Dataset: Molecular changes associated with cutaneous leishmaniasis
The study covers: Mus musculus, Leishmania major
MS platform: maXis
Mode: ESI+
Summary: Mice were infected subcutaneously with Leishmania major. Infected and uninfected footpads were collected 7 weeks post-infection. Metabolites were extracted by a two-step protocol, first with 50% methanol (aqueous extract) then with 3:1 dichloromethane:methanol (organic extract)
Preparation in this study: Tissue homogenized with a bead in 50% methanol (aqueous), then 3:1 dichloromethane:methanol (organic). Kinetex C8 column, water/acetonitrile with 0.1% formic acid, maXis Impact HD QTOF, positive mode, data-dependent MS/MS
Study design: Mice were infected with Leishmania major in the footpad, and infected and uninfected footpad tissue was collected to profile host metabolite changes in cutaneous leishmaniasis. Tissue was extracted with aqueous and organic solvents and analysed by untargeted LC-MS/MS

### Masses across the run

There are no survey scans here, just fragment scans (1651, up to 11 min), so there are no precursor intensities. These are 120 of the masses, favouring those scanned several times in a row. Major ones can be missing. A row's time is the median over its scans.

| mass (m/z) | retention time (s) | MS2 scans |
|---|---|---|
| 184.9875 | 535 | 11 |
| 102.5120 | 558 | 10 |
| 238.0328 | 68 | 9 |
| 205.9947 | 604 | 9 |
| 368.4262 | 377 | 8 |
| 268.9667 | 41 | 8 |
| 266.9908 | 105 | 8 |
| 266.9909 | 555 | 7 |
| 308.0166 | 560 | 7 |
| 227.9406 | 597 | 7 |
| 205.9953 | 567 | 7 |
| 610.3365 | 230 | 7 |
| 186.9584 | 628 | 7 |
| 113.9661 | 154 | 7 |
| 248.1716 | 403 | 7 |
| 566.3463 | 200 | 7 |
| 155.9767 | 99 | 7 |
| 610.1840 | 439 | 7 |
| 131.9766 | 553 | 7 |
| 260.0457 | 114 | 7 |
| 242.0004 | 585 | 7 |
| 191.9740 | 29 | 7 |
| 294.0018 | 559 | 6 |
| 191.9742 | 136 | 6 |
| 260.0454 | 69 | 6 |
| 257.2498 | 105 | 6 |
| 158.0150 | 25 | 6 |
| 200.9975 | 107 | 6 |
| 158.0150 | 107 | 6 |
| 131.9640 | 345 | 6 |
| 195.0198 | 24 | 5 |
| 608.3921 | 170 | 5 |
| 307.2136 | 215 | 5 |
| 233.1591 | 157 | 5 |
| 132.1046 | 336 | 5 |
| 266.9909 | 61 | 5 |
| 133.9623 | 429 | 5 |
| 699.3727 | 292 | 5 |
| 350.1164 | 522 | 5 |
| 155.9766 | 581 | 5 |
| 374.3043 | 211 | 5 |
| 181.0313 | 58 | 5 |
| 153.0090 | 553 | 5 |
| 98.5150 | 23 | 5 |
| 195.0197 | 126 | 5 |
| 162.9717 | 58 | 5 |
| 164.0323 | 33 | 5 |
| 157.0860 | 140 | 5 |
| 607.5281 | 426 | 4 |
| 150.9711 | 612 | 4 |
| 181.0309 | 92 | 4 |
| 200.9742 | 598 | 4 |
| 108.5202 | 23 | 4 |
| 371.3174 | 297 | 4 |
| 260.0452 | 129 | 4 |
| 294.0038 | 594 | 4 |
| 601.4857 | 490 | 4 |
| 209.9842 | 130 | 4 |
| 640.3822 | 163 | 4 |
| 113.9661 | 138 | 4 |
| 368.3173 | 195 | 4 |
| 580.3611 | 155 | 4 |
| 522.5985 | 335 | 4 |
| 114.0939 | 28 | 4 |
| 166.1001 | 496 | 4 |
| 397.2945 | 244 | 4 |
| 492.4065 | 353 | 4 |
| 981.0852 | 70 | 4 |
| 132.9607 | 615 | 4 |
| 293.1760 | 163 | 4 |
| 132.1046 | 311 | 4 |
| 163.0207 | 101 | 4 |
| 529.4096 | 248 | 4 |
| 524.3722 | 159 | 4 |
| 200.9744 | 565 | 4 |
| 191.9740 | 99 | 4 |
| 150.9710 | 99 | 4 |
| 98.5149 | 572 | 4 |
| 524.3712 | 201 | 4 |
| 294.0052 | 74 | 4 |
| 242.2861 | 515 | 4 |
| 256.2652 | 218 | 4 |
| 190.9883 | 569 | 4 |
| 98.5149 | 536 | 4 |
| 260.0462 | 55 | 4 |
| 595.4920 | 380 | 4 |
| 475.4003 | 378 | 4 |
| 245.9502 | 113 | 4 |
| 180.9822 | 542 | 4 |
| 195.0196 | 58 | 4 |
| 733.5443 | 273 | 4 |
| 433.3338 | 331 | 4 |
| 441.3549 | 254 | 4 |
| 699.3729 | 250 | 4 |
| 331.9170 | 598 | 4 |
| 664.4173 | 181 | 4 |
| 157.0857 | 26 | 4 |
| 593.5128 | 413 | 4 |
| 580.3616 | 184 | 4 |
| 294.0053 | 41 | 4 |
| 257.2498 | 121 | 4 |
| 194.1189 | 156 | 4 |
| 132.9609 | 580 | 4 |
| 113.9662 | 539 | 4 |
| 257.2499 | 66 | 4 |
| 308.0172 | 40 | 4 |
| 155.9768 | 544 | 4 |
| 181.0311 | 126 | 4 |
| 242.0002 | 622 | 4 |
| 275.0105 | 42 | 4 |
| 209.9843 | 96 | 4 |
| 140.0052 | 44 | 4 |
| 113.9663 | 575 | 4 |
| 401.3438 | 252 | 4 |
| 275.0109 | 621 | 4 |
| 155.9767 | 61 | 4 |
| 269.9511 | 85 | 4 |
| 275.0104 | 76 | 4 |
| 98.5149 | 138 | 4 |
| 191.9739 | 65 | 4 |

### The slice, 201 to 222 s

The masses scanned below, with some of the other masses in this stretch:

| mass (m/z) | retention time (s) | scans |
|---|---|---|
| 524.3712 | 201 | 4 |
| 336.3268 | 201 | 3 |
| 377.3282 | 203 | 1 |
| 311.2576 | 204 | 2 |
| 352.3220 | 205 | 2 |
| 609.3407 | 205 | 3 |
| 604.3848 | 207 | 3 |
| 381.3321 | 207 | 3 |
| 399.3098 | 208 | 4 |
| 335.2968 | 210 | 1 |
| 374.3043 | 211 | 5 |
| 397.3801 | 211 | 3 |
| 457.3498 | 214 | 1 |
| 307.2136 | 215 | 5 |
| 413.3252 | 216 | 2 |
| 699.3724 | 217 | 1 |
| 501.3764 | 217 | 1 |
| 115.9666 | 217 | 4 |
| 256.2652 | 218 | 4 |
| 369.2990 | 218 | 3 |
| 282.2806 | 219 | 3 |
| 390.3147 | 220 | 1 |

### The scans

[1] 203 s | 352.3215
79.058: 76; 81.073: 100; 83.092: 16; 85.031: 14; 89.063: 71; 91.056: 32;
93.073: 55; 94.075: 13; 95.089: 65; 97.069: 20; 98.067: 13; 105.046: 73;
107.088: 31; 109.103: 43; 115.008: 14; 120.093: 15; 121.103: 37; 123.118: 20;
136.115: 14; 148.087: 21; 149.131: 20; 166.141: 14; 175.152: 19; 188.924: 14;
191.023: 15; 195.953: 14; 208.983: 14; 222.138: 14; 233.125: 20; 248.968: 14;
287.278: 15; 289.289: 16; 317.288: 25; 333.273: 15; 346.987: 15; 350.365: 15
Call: Ion formula probably C22H42NO2+. A better scan would help confirm this. Some main peaks are unassigned, so the spectrum may be mixed.

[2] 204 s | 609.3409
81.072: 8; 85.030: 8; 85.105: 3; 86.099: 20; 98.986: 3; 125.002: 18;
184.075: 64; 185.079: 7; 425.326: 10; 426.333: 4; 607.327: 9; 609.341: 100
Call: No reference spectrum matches. No confident formula.

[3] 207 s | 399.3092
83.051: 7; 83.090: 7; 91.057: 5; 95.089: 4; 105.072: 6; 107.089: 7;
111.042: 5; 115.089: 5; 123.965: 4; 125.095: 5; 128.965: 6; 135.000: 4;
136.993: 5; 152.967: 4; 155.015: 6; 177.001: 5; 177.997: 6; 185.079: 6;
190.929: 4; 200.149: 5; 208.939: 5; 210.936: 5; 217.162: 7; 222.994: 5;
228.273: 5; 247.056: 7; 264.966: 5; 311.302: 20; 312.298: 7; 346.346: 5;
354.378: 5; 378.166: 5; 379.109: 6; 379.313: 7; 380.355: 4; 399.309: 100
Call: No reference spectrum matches. No confident formula.

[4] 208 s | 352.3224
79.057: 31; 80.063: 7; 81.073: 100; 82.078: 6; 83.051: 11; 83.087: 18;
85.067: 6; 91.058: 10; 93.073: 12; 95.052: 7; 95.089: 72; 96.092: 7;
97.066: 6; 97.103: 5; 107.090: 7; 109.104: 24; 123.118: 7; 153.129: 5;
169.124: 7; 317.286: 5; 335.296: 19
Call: Ion formula probably C22H42NO2+. Some main peaks are unassigned, so the spectrum may be mixed.

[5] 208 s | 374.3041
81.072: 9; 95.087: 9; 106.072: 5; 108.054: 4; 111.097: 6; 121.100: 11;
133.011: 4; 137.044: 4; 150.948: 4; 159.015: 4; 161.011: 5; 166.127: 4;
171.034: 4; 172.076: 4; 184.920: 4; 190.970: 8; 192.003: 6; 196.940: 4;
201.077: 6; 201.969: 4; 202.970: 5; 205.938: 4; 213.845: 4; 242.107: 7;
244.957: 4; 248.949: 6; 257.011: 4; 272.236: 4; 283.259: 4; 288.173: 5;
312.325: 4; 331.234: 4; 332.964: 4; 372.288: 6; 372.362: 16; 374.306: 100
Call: Ion formula probably C22H41NNaO2+. Another ion of the same compound would help confirm this.

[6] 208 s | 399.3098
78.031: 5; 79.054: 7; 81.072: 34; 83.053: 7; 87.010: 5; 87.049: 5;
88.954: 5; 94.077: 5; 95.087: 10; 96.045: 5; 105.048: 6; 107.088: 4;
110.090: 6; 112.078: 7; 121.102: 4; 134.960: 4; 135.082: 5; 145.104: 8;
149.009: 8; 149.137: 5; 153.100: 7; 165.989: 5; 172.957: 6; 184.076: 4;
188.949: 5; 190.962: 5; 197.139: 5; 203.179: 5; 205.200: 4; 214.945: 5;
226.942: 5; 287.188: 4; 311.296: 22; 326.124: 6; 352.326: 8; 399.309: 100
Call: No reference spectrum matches. No confident formula.

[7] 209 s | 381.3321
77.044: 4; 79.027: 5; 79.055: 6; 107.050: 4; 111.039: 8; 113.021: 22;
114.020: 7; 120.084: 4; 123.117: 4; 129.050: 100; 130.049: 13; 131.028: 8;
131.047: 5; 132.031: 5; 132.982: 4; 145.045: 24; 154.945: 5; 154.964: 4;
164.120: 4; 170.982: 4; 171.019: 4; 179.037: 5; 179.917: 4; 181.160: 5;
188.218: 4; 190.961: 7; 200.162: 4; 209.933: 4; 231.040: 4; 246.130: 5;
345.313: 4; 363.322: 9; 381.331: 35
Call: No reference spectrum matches. No confident formula.

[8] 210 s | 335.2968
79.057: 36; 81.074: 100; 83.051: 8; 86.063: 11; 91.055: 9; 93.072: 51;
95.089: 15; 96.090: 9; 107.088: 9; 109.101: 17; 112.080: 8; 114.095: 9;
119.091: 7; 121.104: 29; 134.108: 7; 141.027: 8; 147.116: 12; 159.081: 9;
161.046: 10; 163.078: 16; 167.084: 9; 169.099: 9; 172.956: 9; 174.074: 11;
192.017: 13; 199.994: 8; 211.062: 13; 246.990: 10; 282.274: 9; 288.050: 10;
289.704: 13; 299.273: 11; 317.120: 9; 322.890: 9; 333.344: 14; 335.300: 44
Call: Ion formula probably C22H39O2+. Another ion of the same compound would help confirm this. Some main peaks are unassigned, so the spectrum may be mixed.

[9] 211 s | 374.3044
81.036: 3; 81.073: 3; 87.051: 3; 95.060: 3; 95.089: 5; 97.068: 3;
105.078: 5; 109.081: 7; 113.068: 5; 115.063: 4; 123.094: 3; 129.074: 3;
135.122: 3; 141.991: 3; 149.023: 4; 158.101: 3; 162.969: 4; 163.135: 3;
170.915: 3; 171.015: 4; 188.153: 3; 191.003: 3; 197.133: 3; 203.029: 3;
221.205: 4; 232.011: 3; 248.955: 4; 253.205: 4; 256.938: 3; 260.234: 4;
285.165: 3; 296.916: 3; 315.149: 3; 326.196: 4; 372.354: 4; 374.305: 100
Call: Ion formula probably C22H41NNaO2+. Another ion of the same compound would help confirm this.

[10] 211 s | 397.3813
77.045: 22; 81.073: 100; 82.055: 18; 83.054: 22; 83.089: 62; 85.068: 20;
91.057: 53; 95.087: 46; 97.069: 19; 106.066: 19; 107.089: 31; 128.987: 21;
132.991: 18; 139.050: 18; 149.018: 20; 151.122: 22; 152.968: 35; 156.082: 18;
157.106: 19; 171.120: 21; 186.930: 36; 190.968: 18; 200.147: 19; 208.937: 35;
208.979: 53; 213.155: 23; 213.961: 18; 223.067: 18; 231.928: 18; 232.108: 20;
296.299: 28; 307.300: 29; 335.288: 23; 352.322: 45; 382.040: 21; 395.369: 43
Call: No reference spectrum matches. No confident formula. Neutral losses: C2H7N to 352.322.

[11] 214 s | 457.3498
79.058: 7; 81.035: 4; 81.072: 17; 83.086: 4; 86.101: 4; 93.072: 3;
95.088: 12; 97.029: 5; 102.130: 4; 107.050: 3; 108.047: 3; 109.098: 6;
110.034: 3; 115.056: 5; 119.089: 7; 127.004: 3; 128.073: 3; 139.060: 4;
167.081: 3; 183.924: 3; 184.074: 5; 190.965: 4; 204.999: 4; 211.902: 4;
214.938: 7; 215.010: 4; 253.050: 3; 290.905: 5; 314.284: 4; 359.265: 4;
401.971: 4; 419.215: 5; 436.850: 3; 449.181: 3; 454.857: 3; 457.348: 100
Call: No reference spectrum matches. No confident formula.

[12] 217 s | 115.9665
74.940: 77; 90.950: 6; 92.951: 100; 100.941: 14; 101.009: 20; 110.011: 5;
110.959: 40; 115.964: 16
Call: Reads as inorganic or metal-containing ion. Confidence 0.80.

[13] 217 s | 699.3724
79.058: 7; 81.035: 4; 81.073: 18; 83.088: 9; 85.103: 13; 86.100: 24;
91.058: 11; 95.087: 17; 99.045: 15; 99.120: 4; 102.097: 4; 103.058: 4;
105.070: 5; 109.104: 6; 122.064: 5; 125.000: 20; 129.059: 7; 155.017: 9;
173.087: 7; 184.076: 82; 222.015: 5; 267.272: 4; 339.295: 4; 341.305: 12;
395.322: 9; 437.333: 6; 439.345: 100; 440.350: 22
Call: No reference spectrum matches. No confident formula.

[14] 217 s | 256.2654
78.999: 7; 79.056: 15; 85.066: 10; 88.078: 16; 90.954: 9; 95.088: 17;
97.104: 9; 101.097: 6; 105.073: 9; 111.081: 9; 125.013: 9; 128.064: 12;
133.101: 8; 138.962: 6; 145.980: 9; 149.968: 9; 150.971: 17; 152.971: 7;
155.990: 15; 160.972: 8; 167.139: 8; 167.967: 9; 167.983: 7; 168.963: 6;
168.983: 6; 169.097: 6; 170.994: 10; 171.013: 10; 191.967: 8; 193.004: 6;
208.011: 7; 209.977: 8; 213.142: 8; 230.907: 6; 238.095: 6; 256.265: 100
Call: Ion formula probably C16H34NO+. A better scan would help confirm this.

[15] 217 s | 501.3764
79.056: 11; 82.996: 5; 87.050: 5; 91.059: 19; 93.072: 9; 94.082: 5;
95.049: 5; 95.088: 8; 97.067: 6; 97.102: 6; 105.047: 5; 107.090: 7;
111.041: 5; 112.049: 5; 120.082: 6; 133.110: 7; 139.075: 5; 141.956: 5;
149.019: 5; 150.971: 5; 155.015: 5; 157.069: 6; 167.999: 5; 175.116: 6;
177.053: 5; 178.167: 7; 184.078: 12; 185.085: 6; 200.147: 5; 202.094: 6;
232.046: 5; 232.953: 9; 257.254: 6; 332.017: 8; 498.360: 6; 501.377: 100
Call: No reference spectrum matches. No confident formula.

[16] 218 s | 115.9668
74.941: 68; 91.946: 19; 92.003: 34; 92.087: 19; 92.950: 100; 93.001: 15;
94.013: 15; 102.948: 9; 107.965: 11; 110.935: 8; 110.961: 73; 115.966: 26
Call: Reads as inorganic or metal-containing ion. Confidence 0.80.

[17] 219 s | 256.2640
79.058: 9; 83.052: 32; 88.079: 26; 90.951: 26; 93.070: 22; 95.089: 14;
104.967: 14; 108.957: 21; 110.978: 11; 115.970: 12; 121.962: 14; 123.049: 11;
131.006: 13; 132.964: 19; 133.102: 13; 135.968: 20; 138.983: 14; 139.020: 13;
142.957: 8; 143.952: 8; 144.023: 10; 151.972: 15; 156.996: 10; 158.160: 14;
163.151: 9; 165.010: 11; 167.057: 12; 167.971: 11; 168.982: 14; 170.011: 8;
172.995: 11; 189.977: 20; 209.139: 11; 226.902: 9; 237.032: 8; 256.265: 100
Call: Ion formula probably C16H34NO+. A better scan would help confirm this. Some main peaks are unassigned, so the spectrum may be mixed.

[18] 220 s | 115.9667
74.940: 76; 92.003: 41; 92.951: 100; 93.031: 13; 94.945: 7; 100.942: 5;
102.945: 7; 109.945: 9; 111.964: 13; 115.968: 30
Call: Reads as inorganic or metal-containing ion. Confidence 0.80.

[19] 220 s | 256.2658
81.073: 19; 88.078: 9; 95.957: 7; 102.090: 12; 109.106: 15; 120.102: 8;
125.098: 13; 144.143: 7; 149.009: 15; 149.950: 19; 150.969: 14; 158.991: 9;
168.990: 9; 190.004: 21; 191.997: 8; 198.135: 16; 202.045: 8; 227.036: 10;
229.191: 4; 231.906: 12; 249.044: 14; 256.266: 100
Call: Ion formula probably C16H34NO+. A better scan would help confirm this. Some main peaks are unassigned, so the spectrum may be mixed.

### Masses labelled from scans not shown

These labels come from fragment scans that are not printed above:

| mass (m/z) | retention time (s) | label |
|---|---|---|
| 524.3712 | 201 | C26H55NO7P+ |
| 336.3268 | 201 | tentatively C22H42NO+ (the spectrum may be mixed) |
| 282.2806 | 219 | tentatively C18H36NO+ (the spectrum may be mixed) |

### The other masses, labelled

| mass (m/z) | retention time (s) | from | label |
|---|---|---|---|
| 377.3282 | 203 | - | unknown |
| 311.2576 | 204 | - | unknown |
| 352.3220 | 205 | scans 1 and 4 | tentatively C22H42NO2+ (the spectrum may be mixed) |
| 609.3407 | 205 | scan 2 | unknown |
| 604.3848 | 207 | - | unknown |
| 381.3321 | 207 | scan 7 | unknown |
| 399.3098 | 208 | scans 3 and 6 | unknown |
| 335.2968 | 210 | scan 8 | tentatively C22H39O2+ (the spectrum may be mixed) |
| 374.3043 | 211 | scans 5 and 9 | tentatively C22H41NNaO2+ |
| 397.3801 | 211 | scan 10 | unknown |
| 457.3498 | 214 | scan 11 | unknown |
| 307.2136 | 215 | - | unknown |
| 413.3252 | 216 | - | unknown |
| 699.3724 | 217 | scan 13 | unknown |
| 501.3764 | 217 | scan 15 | unknown |
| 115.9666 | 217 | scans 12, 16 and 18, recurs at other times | probably an inorganic or metal-containing ion (perhaps background, or a peak's tail) |
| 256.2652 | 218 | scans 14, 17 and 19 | tentatively C16H34NO+ |
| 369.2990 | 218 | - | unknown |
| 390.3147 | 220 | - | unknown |